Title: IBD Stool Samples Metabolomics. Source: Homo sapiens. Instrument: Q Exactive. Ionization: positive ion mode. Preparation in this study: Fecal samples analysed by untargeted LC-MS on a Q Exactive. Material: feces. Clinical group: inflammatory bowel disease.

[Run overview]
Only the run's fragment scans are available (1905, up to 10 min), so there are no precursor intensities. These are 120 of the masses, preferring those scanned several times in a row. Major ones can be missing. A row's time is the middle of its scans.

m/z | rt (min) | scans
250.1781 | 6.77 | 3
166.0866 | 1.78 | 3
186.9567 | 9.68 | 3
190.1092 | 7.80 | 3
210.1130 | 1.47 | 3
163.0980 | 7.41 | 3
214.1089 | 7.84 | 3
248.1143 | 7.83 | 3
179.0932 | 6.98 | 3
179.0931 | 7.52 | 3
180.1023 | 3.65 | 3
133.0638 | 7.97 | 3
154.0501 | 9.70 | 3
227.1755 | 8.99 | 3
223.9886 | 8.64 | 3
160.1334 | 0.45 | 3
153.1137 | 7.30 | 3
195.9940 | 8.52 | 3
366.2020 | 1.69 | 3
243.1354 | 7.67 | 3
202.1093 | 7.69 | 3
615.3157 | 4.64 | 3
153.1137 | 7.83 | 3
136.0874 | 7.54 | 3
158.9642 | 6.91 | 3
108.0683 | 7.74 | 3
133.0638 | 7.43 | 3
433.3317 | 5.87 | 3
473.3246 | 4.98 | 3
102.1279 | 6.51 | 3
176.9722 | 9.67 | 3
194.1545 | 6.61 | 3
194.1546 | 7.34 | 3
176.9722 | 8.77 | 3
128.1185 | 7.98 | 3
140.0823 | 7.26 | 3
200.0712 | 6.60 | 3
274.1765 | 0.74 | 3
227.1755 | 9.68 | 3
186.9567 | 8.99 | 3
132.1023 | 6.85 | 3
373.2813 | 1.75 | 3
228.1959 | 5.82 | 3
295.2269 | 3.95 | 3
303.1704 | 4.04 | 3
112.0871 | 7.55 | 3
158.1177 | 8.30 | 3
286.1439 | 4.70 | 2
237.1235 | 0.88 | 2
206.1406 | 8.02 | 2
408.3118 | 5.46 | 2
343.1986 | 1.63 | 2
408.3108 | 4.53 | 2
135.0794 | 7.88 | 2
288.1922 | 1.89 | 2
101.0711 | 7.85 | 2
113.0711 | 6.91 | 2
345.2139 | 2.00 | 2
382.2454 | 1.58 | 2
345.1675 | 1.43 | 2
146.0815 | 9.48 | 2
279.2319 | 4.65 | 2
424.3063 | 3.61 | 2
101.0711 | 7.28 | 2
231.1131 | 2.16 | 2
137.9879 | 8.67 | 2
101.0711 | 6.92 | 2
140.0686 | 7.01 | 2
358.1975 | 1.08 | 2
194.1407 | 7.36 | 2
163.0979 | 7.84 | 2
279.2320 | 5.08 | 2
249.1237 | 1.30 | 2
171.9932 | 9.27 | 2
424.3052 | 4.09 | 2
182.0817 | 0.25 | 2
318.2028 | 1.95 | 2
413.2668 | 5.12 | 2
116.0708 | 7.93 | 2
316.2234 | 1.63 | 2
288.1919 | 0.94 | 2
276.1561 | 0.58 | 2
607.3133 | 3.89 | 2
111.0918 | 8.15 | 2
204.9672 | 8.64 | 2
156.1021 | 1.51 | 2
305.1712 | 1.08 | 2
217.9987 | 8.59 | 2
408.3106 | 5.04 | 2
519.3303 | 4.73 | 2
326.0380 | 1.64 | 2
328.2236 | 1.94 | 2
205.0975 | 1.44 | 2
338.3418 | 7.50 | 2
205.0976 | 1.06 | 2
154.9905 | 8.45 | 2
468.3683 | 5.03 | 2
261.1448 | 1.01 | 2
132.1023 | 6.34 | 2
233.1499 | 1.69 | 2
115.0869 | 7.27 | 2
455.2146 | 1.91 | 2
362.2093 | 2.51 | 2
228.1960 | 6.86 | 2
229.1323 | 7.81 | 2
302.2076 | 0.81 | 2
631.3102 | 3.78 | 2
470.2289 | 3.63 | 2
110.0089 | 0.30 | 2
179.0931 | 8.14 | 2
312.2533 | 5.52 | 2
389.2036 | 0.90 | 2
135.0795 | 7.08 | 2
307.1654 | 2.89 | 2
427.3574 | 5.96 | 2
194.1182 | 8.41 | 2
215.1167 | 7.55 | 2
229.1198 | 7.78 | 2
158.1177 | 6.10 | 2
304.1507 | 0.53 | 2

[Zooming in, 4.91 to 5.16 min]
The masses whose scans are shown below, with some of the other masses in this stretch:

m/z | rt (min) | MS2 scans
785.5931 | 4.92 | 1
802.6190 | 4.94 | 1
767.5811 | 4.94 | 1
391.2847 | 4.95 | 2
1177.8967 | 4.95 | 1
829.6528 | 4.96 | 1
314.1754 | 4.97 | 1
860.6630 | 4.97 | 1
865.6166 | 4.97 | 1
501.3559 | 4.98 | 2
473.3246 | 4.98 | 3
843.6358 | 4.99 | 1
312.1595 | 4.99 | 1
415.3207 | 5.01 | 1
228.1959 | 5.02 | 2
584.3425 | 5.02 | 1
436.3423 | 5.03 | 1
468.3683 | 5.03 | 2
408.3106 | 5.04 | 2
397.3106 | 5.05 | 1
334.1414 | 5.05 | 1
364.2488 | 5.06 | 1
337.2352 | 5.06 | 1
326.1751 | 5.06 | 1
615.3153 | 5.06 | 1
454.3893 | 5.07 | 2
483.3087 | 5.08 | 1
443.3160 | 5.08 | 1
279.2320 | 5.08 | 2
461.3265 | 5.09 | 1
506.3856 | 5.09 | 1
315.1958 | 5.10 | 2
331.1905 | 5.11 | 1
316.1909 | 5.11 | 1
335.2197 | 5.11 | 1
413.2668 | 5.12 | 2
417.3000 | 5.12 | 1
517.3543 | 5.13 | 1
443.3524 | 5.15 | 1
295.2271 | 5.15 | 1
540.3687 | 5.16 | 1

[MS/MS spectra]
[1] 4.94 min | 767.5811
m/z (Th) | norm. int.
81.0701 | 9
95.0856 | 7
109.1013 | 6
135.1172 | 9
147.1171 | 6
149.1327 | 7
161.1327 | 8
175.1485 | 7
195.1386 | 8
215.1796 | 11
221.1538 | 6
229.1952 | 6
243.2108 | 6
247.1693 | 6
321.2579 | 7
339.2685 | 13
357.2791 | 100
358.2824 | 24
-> Tentatively CC(CCC(=O)OC1CCC2(C)C(CCC3C2CC(O)C2(C)C(C(C)CCC(=O)O)CCC32)C1)C1CCC2C3CCC4CC(O)CCC4(C)C3CC(O)C12C or a related isomer (C48H78O7, [M+H]+). Estimated probability 0.51. Likely class: Steroids and steroid derivatives.
Annotated peaks:
- 81.0701 C6H9+
- 95.0856 C7H11+
- 109.1013 C8H13+
- 135.1172 C10H15+
- 147.1171 C11H15+
- 149.1327 C11H17+
- 161.1327 C12H17+
- 175.1485 C13H19+
- 195.1386 C12H19O2+
- 215.1796 C16H23+
- 221.1538 C14H21O2+
- 229.1952 C17H25+
- 243.2108 C18H27+
- 247.1693 C16H23O2+
- 321.2579 C24H33+
- 339.2685 C24H35O+
- 357.2791 C24H37O2+

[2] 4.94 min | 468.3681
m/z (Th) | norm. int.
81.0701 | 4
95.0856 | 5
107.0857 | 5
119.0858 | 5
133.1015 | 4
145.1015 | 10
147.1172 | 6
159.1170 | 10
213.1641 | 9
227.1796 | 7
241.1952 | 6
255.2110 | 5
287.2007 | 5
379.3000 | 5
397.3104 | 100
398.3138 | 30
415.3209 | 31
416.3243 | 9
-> [M+NH4]+ of trihydroxycholestanoic acid (C27H46O5); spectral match. C12(C)CCC(O)CC1CC(O)C1C2CC(O)C2(C)C(C(C)CCCC(C)C(=O)O)CCC12. Belongs to Lipids and lipid-like molecules / Steroids and steroid derivatives.
Annotated peaks:
- 81.0701 C6H9+
- 95.0856 C7H11+
- 107.0857 C8H11+
- 119.0858 C9H11+
- 133.1015 C10H13+
- 145.1015 C11H13+
- 147.1172 C11H15+
- 159.1170 C12H15+
- 213.1641 C16H21+
- 227.1796 C17H23+
- 241.1952 C18H25+
- 255.2110 C19H27+
- 379.3000 C27H39O+
- 397.3104 C27H41O2+
- 415.3209 C27H43O3+ (loss of 2 H2O + NH3)

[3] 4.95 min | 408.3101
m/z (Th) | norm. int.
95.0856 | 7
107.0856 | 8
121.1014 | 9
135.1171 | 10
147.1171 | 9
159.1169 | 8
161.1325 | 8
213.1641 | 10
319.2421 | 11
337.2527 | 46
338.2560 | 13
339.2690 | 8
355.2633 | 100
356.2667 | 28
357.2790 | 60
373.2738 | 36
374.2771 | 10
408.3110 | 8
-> Tentatively 7alpha-hydroxy-3-oxo-5beta-cholan-24-oate, CC(CCC(=O)O)C1CCC2C3C(O)CC4CC(=O)CCC4(C)C3CCC12C or a related isomer (C24H38O4, [M+NH4]+). Estimated probability 0.69. Likely class: Steroids and steroid derivatives.
Annotated peaks:
- 95.0856 C7H11+
- 107.0856 C8H11+
- 121.1014 C9H13+
- 135.1171 C10H15+
- 147.1171 C11H15+
- 159.1169 C12H15+
- 161.1325 C12H17+
- 213.1641 C16H21+
- 319.2421 C24H31+
- 337.2527 C24H33O+
- 355.2633 C24H35O2+ (loss of 2 H2O + NH3)
- 373.2738 C24H37O3+ (loss of H2O + NH3)
- 408.3110 precursor
Ranked candidates for C24H38O4 [M+NH4]+:
- 7alpha-hydroxy-3-oxo-5beta-cholan-24-oate, CC(CCC(=O)O)C1CCC2C3C(O)CC4CC(=O)CCC4(C)C3CCC12C, p=0.42
- 12alpha-hydroxy-3-oxo-5beta-cholan-24-oate, CC(CCC(=O)O)C1CCC2C3CCC4CC(=O)CCC4(C)C3CC(O)C12C, p=0.24
- 3beta-Hydroxy-11-oxo-5beta-cholan-24-oic Acid, CC(CCC(=O)O)C1CCC2C3CCC4CC(O)CCC4(C)C3C(=O)CC12C, p=0.06
- CC(CCC(=O)O)C1CCC2C3CC(=O)C4CC(O)CCC4(C)C3CCC12C, p=0.05
- none of these, p=0.23

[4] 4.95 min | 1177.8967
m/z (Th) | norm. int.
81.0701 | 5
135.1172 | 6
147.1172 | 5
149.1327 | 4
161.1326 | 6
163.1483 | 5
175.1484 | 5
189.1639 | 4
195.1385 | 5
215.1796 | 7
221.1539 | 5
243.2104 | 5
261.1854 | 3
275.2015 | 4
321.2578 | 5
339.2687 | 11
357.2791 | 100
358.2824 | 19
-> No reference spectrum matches. Formula: undetermined. By mass alone: 161.1326 C12H17+, 135.1172 C10H15+, 81.0701 C6H9+.

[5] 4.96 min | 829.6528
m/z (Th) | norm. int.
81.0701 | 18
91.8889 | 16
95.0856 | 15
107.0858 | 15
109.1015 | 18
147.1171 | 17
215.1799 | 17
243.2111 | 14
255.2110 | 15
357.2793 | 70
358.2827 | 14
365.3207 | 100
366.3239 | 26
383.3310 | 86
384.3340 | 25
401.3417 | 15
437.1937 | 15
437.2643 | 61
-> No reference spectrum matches. Formula: undetermined. By mass alone: 147.1171 C11H15+, 109.1015 C8H13+, 107.0858 C8H11+, 95.0856 C7H11+, 81.0701 C6H9+.

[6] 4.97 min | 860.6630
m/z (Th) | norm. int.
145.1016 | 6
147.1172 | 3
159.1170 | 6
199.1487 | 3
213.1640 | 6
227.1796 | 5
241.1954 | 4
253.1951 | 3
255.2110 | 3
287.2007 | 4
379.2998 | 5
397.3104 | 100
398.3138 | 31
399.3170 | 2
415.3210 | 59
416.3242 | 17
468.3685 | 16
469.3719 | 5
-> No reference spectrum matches. Formula: undetermined. By mass alone: 159.1170 C12H15+, 145.1016 C11H13+.

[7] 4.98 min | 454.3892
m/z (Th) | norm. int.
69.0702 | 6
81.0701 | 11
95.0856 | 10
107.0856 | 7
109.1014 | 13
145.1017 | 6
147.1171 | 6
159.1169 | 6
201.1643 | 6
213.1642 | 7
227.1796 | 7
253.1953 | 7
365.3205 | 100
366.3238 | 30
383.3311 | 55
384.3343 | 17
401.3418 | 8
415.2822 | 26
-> Ion C27H52NO4+, likely [M+NH4]+ of C27H48O4; structure open. Estimated probability 0.99. Likely class: Steroids and steroid derivatives.
Annotated peaks:
- 69.0702 C5H9+
- 81.0701 C6H9+
- 95.0856 C7H11+
- 107.0856 C8H11+
- 109.1014 C8H13+
- 145.1017 C11H13+
- 147.1171 C11H15+
- 159.1169 C12H15+
- 201.1643 C15H21+
- 213.1642 C16H21+
- 227.1796 C17H23+
- 365.3205 C27H41+
- 383.3311 C27H43O+
- 401.3418 C27H45O2+ (loss of 2 H2O + NH3)
Ranked candidates for C27H48O4 [M+NH4]+:
- Cholestane-3,7,12,25-tetrol, CC(CCCC(C)(C)O)C1CCC2C3C(O)CC4CC(O)CCC4(C)C3CC(O)C12C, p=0.11
- 5beta-cholestane-3alpha,7alpha,12alpha,26-tetrol, CC(CO)CCCC(C)C1CCC2C3C(O)CC4CC(O)CCC4(C)C3CC(O)C12C, p=0.08
- 5beta-cholestane-3alpha,7alpha,12alpha,24-tetrol, CC(C)C(O)CCC(C)C1CCC2C3C(O)CC4CC(O)CCC4(C)C3CC(O)C12C, p=0.05
- 5beta-Cholestane-3alpha,7alpha,12alpha,23-tetrol, CC(C)CC(O)CC(C)C1CCC2C3C(O)CC4CC(O)CCC4(C)C3CC(O)C12C, p=0.03
- none of these, p=0.73

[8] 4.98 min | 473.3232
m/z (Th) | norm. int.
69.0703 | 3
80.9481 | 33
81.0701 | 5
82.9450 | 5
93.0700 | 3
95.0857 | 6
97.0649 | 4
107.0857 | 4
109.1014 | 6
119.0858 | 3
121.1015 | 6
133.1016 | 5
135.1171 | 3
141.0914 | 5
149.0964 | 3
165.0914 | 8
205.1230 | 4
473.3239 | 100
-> Comes out with scan 2, and the two masses fit one molecule, C27H46O5, as [M+NH4]+ there and [M+Na]+ here. The ion is then C27H46NaO5+.
Annotated peaks:
- 69.0703 C5H9+
- 81.0701 C6H9+
- 93.0700 C7H9+
- 95.0857 C7H11+
- 97.0649 C6H9O+
- 107.0857 C8H11+
- 109.1014 C8H13+
- 119.0858 C9H11+
- 121.1015 C9H13+
- 133.1016 C10H13+
- 135.1171 C10H15+
- 141.0914 C8H13O2+
- 149.0964 C10H13O+
- 165.0914 C10H13O2+
- 205.1230 C13H17O2+
- 473.3239 precursor

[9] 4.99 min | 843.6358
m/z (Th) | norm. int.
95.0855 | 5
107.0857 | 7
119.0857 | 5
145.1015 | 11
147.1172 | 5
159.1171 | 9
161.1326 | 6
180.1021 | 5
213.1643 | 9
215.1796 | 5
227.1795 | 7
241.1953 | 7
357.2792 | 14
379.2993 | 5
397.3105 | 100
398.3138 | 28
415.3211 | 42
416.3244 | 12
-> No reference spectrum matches. Formula: undetermined. By mass alone: 161.1326 C12H17+, 159.1171 C12H15+, 147.1172 C11H15+, 145.1015 C11H13+, 119.0857 C9H11+, 107.0857 C8H11+, 95.0855 C7H11+.

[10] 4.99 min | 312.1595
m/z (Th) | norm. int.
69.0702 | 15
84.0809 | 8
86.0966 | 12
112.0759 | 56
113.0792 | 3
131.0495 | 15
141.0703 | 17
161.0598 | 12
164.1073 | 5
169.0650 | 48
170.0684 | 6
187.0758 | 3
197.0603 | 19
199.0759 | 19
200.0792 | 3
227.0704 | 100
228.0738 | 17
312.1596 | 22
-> Likely Piperettine, O=C(C=CC=CC=Cc1ccc2c(c1)OCO2)N1CCCCC1 (C19H21NO3, [M+H]+). Estimated probability 0.72. Likely class: Benzodioxoles.
Annotated peaks:
- 69.0702 C5H9+
- 84.0809 C5H10N+ tetrahydropyridinium (piperidine type)
- 86.0966 C5H12N+ from *N1CCCCC1
- 112.0759 C6H10NO+ from *C(=O)N1CCCCC1
- 131.0495 C9H7O+
- 141.0703 C11H9+
- 161.0598 C10H9O2+
- 164.1073 C10H14NO+ from *C=CC=CC(=O)N1CCCCC1
- 169.0650 C12H9O+
- 197.0603 C13H9O2+
- 199.0759 C13H11O2+ from *C=CC=CC=Cc1ccc2c(c1)OCO2
- 227.0704 C14H11O3+ from *C(=O)C=CC=CC=Cc1ccc2c(c1)OCO2
- 312.1596 precursor
Ranked candidates for C19H21NO3 [M+H]+:
- Piperettine, O=C(C=CC=CC=Cc1ccc2c(c1)OCO2)N1CCCCC1, p=0.72
- none of these, p=0.28

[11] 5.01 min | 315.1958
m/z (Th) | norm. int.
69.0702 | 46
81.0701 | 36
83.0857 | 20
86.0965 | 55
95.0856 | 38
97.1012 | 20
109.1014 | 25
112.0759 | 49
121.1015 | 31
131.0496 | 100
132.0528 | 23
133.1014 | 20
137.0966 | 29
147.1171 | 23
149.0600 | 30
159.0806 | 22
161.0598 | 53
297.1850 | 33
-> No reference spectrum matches. Formula: undetermined. Neutral losses: H2O to 297.1850. By mass alone: 147.1171 C11H15+, 137.0966 C9H13O+, 133.1014 C10H13+, 121.1015 C9H13+, 112.0759 C6H10NO+, 109.1014 C8H13+, 97.1012 C7H13+, 95.0856 C7H11+, 86.0965 C5H12N+, 83.0857 C6H11+, 81.0701 C6H9+, 69.0702 C5H9+.

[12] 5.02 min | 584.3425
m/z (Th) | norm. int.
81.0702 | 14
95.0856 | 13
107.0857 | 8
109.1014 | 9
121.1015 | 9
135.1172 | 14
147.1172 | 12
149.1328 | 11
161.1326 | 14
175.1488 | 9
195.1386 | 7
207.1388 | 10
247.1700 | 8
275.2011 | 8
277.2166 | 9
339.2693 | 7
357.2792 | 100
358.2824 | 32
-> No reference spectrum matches. Formula: undetermined. By mass alone: 161.1326 C12H17+, 149.1328 C11H17+, 147.1172 C11H15+, 135.1172 C10H15+, 121.1015 C9H13+, 109.1014 C8H13+, 107.0857 C8H11+, 95.0856 C7H11+, 81.0702 C6H9+.

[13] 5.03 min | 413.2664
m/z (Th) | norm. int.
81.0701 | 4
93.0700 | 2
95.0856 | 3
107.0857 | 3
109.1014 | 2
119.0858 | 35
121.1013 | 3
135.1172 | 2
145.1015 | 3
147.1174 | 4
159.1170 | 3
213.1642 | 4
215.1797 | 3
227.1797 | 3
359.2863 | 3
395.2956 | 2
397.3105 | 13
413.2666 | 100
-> Comes out with scan 3, and the two masses fit one molecule, C24H38O4, as [M+NH4]+ there and [M+Na]+ here. The ion is then C24H38NaO4+.
Annotated peaks:
- 81.0701 C6H9+
- 93.0700 C7H9+
- 95.0856 C7H11+
- 107.0857 C8H11+
- 109.1014 C8H13+
- 119.0858 C9H11+
- 121.1013 C9H13+
- 135.1172 C10H15+
- 145.1015 C11H13+
- 147.1174 C11H15+
- 159.1170 C12H15+
- 213.1642 C16H21+
- 215.1797 C16H23+
- 227.1797 C17H23+
- 413.2666 precursor
Ranked candidates for C24H38O4 [M+Na]+:
- Apocholic acid, CC(CCC(=O)O)C1CCC2=C3CCC4CC(O)CCC4(C)C3CC(O)C21C, p=0.21
- 7alpha-hydroxy-3-oxo-5beta-cholan-24-oate, CC(CCC(=O)O)C1CCC2C3C(O)CC4CC(=O)CCC4(C)C3CCC12C, p=0.18
- CC(CCC(=O)O)C1CCC2C3CC(=O)C4CC(O)CCC4(C)C3CCC12C, p=0.13
- 3beta-Hydroxy-11-oxo-5beta-cholan-24-oic Acid, CC(CCC(=O)O)C1CCC2C3CCC4CC(O)CCC4(C)C3C(=O)CC12C, p=0.05
- none of these, p=0.43

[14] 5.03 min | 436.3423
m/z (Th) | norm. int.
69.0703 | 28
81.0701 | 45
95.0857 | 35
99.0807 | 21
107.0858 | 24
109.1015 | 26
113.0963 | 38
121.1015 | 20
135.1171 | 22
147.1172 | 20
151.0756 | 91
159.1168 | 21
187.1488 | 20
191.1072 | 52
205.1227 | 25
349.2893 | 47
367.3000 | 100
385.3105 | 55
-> Composition C26H46NO4+; not identified further. Estimated probability 0.99.
Annotated peaks:
- 69.0703 C5H9+
- 81.0701 C6H9+
- 95.0857 C7H11+
- 99.0807 C6H11O+
- 107.0858 C8H11+
- 109.1015 C8H13+
- 113.0963 C7H13O+
- 121.1015 C9H13+
- 135.1171 C10H15+
- 147.1172 C11H15+
- 151.0756 C9H11O2+
- 159.1168 C12H15+
- 187.1488 C14H19+
- 191.1072 C12H15O2+
- 205.1227 C13H17O2+

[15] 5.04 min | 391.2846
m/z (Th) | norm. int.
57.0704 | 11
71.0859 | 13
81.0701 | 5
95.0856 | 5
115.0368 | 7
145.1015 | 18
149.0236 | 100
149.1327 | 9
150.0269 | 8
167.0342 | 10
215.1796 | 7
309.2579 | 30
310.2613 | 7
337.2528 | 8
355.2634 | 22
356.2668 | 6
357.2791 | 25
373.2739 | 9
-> [M+H]+ of C24H38O4; probably 12-Ketolithocholic acid, CC(CCC(=O)O)C1CCC2C3CCC4CC(O)CCC4(C)C3CC(=O)C12C or a near isomer. Estimated probability 0.74. Likely class: Steroids and steroid derivatives.
Annotated peaks:
- 57.0704 C4H9+
- 71.0859 C5H11+
- 81.0701 C6H9+
- 95.0856 C7H11+
- 145.1015 C11H13+
- 149.0236 C8H5O3+
- 149.1327 C11H17+
- 167.0342 C8H7O4+
- 215.1796 C16H23+
- 309.2579 C23H33+
- 337.2528 C24H33O+ (loss of 3 H2O)
- 355.2634 C24H35O2+ (loss of 2 H2O)
- 373.2739 C24H37O3+ (loss of H2O)
Ranked candidates for C24H38O4 [M+H]+:
- 12-Ketolithocholic acid, CC(CCC(=O)O)C1CCC2C3CCC4CC(O)CCC4(C)C3CC(=O)C12C, p=0.28
- 3beta-Hydroxy-11-oxo-5beta-cholan-24-oic Acid, CC(CCC(=O)O)C1CCC2C3CCC4CC(O)CCC4(C)C3C(=O)CC12C, p=0.12
- 3alpha,7beta-Dihydroxy-5beta-chol-22-en-24-oic Acid, CC(C=CC(=O)O)C1CCC2C3C(O)CC4CC(O)CCC4(C)C3CCC12C, p=0.06
- 7beta-Hydroxy-12-oxo-5beta-cholan-24-oic Acid, CC(CCC(=O)O)C1CCC2C3C(O)CC4CCCCC4(C)C3CC(=O)C12C, p=0.05
- none of these, p=0.49

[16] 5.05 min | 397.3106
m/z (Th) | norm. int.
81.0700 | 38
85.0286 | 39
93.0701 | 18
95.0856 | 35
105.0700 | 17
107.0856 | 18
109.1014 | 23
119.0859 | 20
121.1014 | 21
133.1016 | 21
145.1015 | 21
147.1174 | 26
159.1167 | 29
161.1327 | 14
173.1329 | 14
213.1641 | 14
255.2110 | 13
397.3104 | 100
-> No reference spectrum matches. Formula: undetermined. By mass alone: 173.1329 C13H17+, 161.1327 C12H17+, 159.1167 C12H15+, 147.1174 C11H15+, 145.1015 C11H13+, 133.1016 C10H13+, 121.1014 C9H13+, 119.0859 C9H11+, 109.1014 C8H13+, 107.0856 C8H11+, 105.0700 C8H9+, 95.0856 C7H11+, 93.0701 C7H9+, 85.0286 C4H5O2+, 81.0700 C6H9+.

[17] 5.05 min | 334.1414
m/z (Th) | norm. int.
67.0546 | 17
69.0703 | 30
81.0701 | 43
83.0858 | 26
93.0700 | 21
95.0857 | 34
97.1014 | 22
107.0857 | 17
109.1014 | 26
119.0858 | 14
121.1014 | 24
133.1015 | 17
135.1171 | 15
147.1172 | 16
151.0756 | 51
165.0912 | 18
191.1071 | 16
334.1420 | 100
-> Elutes with scan 10, and together they fit one molecule, C19H21NO3, as [M+H]+ there and [M+Na]+ here. Likely Piperettine, O=C(C=CC=CC=Cc1ccc2c(c1)OCO2)N1CCCCC1 (C19H21NO3, [M+Na]+). Another ion of the same compound would help confirm this. Estimated probability 0.72.
Annotated peaks:
- 67.0546 C5H7+
- 69.0703 C5H9+
- 81.0701 C6H9+
- 83.0858 C6H11+
- 93.0700 C7H9+
- 95.0857 C7H11+
- 97.1014 C7H13+
- 107.0857 C8H11+
- 109.1014 C8H13+
- 119.0858 C9H11+
- 121.1014 C9H13+
- 133.1015 C10H13+
- 135.1171 C10H15+
- 147.1172 C11H15+
- 151.0756 C9H11O2+
- 165.0912 C10H13O2+
- 191.1071 C12H15O2+
- 334.1420 precursor

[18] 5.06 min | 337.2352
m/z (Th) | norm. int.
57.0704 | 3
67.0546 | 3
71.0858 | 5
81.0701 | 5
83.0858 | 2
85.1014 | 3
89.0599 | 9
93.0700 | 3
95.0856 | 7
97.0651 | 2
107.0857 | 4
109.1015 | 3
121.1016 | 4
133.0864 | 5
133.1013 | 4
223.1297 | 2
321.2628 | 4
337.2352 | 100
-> Best ion formula, uncertain: C18H34NaO4+. A better scan would help confirm this. Estimated probability 0.79.
Annotated peaks:
- 57.0704 C4H9+
- 67.0546 C5H7+
- 71.0858 C5H11+
- 81.0701 C6H9+
- 83.0858 C6H11+
- 85.1014 C6H13+
- 93.0700 C7H9+
- 95.0856 C7H11+
- 97.0651 C6H9O+
- 107.0857 C8H11+
- 109.1015 C8H13+
- 121.1016 C9H13+
- 133.1013 C10H13+
- 337.2352 precursor

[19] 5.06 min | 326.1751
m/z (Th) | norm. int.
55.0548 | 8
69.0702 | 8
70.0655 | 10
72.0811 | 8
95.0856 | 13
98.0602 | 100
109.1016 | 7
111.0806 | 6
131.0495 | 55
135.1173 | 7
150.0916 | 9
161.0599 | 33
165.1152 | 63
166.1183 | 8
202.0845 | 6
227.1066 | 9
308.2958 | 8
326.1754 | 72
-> Tentatively O=C(C=CC=CCCC=Cc1ccc2c(c1)OCO2)N1CCCC1 (C20H23NO3, [M+H]+). Estimated probability 0.69. Likely class: Benzodioxoles.
Annotated peaks:
- 55.0548 C4H7+
- 69.0702 C5H9+
- 70.0655 C4H8N+
- 72.0811 C4H10N+
- 95.0856 C7H11+
- 98.0602 C5H8NO+
- 109.1016 C8H13+
- 111.0806 C7H11O+
- 131.0495 C9H7O+
- 135.1173 C10H15+
- 150.0916 C9H12NO+
- 161.0599 C10H9O2+
- 165.1152 C10H15NO+•
- 227.1066 C15H15O2+ (loss of C5H9NO)
- 326.1754 precursor
Ranked candidates for C20H23NO3 [M+H]+:
- O=C(C=CC=CCCC=Cc1ccc2c(c1)OCO2)N1CCCC1, p=0.69
- none of these, p=0.31

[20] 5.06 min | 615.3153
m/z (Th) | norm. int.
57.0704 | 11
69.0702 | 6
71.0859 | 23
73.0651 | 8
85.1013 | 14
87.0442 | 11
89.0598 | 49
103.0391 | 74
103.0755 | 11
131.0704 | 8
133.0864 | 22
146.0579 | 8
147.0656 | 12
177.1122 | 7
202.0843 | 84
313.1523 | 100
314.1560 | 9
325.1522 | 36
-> Tentatively Urobilinogen, CCC1=C(C)C(Cc2[nH]c(Cc3[nH]c(CC4NC(=O)C(C)=C4CC)c(C)c3CCC(=O)O)c(CCC(=O)O)c2C)NC1=O (C33H44N4O6, [M+Na]+). Estimated probability 0.65. Likely class: Tetrapyrroles and derivatives. A better scan would help confirm this.
Annotated peaks:
- 57.0704 C4H9+
- 69.0702 C5H9+
- 71.0859 C5H11+
- 73.0651 C4H9O+
- 85.1013 C6H13+
- 87.0442 C4H7O2+
- 103.0391 C4H7O3+
- 103.0755 C5H11O2+
- 131.0704 C6H11O3+
- 146.0579 C7H9NNaO+
- 147.0656 C6H11O4+
- 202.0843 C10H13NNaO2+
Ranked candidates for C33H44N4O6 [M+Na]+:
- Urobilinogen, CCC1=C(C)C(Cc2[nH]c(Cc3[nH]c(CC4NC(=O)C(C)=C4CC)c(C)c3CCC(=O)O)c(CCC(=O)O)c2C)NC1=O, p=0.65
- CCC1=C(C)C(Cc2[nH]c(Cc3[nH]c(CC4NC(=O)C(CC)=C4C)c(C)c3CCC(=O)O)c(CCC(=O)O)c2C)NC1=O, p=0.06
- none of these, p=0.29

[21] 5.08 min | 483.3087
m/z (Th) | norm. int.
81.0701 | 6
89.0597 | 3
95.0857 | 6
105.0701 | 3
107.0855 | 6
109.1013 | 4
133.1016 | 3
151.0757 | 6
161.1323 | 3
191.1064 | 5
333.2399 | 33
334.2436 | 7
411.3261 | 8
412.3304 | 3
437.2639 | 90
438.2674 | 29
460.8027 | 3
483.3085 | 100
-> Best ion formula, uncertain: C28H44NaO5+. A better scan would help confirm this.

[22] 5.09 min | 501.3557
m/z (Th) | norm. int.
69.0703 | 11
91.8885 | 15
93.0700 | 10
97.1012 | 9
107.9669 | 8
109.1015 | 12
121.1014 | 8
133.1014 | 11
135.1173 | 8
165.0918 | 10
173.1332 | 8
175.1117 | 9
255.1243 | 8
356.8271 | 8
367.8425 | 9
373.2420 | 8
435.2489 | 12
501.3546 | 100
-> Ion C29H50NaO5+, likely [M+Na]+ of C29H50O5; structure open. Estimated probability 0.91. Likely class: Prenol lipids. Another ion of the same compound would help confirm this.
Annotated peaks:
- 69.0703 C5H9+
- 93.0700 C7H9+
- 97.1012 C7H13+
- 109.1015 C8H13+
- 121.1014 C9H13+
- 133.1014 C10H13+
- 135.1173 C10H15+
- 165.0918 C10H13O2+
- 173.1332 C13H17+
- 175.1117 C12H15O+
- 501.3546 precursor

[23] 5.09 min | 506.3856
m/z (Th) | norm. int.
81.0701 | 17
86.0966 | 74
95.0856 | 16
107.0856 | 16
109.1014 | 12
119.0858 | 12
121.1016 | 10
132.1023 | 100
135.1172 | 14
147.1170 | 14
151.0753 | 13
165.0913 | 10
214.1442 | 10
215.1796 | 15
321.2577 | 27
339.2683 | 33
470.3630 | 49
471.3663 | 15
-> [M+H]+ of C30H51NO5; probably leucinodeoxycholic acid, CC(C)CC(NC(=O)CCC(C)C1CCC2C3CCC4CC(O)CCC4(C)C3CC(O)C12C)C(=O)O or a near isomer. Estimated probability 0.72. Likely class: Steroids and steroid derivatives.
Annotated peaks:
- 81.0701 C6H9+
- 86.0966 C5H12N+
- 95.0856 C7H11+
- 107.0856 C8H11+
- 109.1014 C8H13+
- 119.0858 C9H11+
- 121.1016 C9H13+
- 132.1023 C6H14NO2+
- 135.1172 C10H15+
- 147.1170 C11H15+
- 151.0753 C9H11O2+
- 165.0913 C10H13O2+
- 214.1442 C11H20NO3+
- 215.1796 C16H23+
- 470.3630 C30H48NO3+ (loss of 2 H2O)

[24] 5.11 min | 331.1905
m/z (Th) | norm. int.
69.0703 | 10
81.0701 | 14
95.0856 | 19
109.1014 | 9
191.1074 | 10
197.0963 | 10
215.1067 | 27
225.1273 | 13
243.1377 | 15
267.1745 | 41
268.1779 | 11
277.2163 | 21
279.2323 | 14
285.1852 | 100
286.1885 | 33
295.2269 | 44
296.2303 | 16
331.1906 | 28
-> Tentatively Carnosol, CC(C)c1cc2c(c(O)c1O)C13CCCC(C)(C)C1CC2OC3=O or a related isomer (C20H26O4, [M+H]+). Estimated probability 0.59.
Annotated peaks:
- 69.0703 C5H9+
- 81.0701 C6H9+
- 95.0856 C7H11+
- 109.1014 C8H13+
- 191.1074 C12H15O2+
- 197.0963 C14H13O+
- 215.1067 C14H15O2+
- 225.1273 C16H17O+
- 243.1377 C16H19O2+ (loss of C4H8O2)
- 267.1745 C19H23O+ (loss of CH2O2 + H2O)
- 285.1852 C19H25O2+ (loss of CH2O2)
- 331.1906 precursor
Ranked candidates for C20H26O4 [M+H]+:
- Carnosol, CC(C)c1cc2c(c(O)c1O)C13CCCC(C)(C)C1CC2OC3=O, p=0.35
- CC(C)c1cc(O)c2c(c1O)C1CC3C(C)(C)CCCC23C(=O)O1, p=0.15
- CC(C)c1cc2c(c(O)c1O)C1(C(=O)O)CCCC3(C)CC31CC2, p=0.06
- CC(C)c1cc2c(c(O)c1O)C1C3CCC(C)(C)C1CC2OC3=O, p=0.05
- CC(C)C1=CC(=O)C2=C(CCC3C(C)(C)CCCC23C(=O)O)C1=O, p=0.03
- none of these, p=0.36

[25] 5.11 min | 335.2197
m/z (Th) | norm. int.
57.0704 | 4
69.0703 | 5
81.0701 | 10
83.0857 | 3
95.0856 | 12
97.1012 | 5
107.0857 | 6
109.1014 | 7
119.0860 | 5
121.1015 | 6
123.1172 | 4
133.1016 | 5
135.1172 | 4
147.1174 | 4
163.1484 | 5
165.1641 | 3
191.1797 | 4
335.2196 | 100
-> Best ion formula, uncertain: C18H32NaO4+. Another ion of the same compound would help confirm this. Estimated probability 0.83.
Annotated peaks:
- 57.0704 C4H9+
- 69.0703 C5H9+
- 81.0701 C6H9+
- 83.0857 C6H11+
- 95.0856 C7H11+
- 97.1012 C7H13+
- 107.0857 C8H11+
- 109.1014 C8H13+
- 119.0860 C9H11+
- 121.1015 C9H13+
- 123.1172 C9H15+
- 133.1016 C10H13+
- 135.1172 C10H15+
- 147.1174 C11H15+
- 163.1484 C12H19+
- 165.1641 C12H21+
- 191.1797 C14H23+
- 335.2196 precursor

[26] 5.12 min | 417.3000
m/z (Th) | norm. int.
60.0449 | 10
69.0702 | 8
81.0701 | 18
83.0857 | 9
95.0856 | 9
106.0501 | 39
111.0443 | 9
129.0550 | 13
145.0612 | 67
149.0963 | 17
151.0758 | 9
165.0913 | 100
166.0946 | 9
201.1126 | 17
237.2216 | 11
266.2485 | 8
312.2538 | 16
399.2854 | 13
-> Composition C26H41O4+; not identified further. A better scan would help confirm this. Estimated probability 0.92.
Annotated peaks:
- 69.0702 C5H9+
- 81.0701 C6H9+
- 83.0857 C6H11+
- 95.0856 C7H11+
- 111.0443 C6H7O2+
- 129.0550 C6H9O3+
- 149.0963 C10H13O+
- 151.0758 C9H11O2+
- 165.0913 C10H13O2+
- 201.1126 C10H17O4+
- 237.2216 C16H29O+

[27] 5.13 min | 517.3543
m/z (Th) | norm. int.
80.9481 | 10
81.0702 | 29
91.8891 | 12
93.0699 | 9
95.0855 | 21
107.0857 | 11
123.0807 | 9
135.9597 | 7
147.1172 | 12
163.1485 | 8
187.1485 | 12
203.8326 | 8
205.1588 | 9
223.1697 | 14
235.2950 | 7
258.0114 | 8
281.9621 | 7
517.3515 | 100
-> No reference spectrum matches. Tentative formulas, best first: C31H49O6+ 0.09. By mass alone: 163.1485 C12H19+, 147.1172 C11H15+, 123.0807 C8H11O+, 107.0857 C8H11+, 95.0855 C7H11+, 93.0699 C7H9+, 81.0702 C6H9+.

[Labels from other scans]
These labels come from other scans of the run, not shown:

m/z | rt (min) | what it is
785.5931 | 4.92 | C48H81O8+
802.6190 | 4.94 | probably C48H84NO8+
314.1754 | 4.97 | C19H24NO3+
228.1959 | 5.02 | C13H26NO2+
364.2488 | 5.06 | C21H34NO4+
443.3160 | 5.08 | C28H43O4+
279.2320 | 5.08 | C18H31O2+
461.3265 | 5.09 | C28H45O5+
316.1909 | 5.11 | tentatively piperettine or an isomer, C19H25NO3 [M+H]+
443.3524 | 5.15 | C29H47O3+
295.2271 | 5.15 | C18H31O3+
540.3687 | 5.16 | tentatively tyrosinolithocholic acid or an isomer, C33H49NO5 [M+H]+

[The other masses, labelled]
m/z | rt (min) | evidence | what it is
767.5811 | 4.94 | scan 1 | tentatively CC(CCC(=O)OC1CCC2(C)C(CCC3C2CC(O)C2(C)C(C(C)CCC(=O)O)CCC32)C1)C1CCC2C3CCC4CC(O)CCC4(C)C3CC(O)C12C or an isomer, C48H78O7 [M+H]+
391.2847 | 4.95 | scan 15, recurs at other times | likely 12-Ketolithocholic acid or an isomer, C24H38O4 [M+H]+ (perhaps background, or a peak's tail)
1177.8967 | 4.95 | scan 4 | unassigned
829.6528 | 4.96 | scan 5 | unassigned
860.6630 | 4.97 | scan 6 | unassigned
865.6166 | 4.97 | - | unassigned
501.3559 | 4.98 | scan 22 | probably C29H50O5 [M+Na]+
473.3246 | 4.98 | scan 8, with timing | probably [M+Na]+ of the molecule that gives 468.3683 (putatively trihydroxycholestanoic acid)
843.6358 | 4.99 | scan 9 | unassigned
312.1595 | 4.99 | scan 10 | likely Piperettine, C19H21NO3 [M+H]+
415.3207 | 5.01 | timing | probably [M+H-2H2O]+ of the molecule that gives 468.3683 (putatively trihydroxycholestanoic acid)
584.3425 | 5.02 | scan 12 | unassigned
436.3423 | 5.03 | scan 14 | C26H46NO4+
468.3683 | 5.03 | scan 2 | putatively trihydroxycholestanoic acid, C27H46O5 [M+NH4]+
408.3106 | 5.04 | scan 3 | tentatively 7alpha-hydroxy-3-oxo-5beta-cholan-24-oate or an isomer, C24H38O4 [M+NH4]+
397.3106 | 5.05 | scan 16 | unassigned
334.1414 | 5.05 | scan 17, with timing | probably [M+Na]+ of the molecule that gives 312.1595 (likely Piperettine)
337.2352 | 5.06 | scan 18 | tentatively C18H34NaO4+
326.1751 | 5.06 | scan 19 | tentatively O=C(C=CC=CCCC=Cc1ccc2c(c1)OCO2)N1CCCC1, C20H23NO3 [M+H]+
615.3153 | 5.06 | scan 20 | tentatively Urobilinogen, C33H44N4O6 [M+Na]+
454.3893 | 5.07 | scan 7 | probably C27H48O4 [M+NH4]+
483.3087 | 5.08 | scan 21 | tentatively C28H44NaO5+
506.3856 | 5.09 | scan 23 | likely leucinodeoxycholic acid or an isomer, C30H51NO5 [M+H]+
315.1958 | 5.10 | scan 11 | unassigned
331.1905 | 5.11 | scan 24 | tentatively Carnosol or an isomer, C20H26O4 [M+H]+
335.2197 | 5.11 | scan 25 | tentatively C18H32NaO4+
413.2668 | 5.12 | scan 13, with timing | probably [M+Na]+ of the molecule that gives 408.3106 (tentatively 7alpha-hydroxy-3-oxo-5beta-cholan-24-oate or an isomer)
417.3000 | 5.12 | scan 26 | probably C26H41O4+
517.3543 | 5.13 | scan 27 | unassigned

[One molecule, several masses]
- At 4.99 min, 2 masses probably come from one molecule, likely Piperettine (C19H21NO3): 312.1595 [M+H]+ and 334.1414 [M+Na]+.
- At 5.03 min, 3 masses probably come from one molecule, putatively trihydroxycholestanoic acid (C27H46O5): 468.3683 [M+NH4]+, 473.3246 [M+Na]+ and 415.3207 [M+H-2H2O]+.
- At 5.04 min, 2 masses probably come from one molecule, tentatively 7alpha-hydroxy-3-oxo-5beta-cholan-24-oate or an isomer (C24H38O4): 408.3106 [M+NH4]+ and 413.2668 [M+Na]+.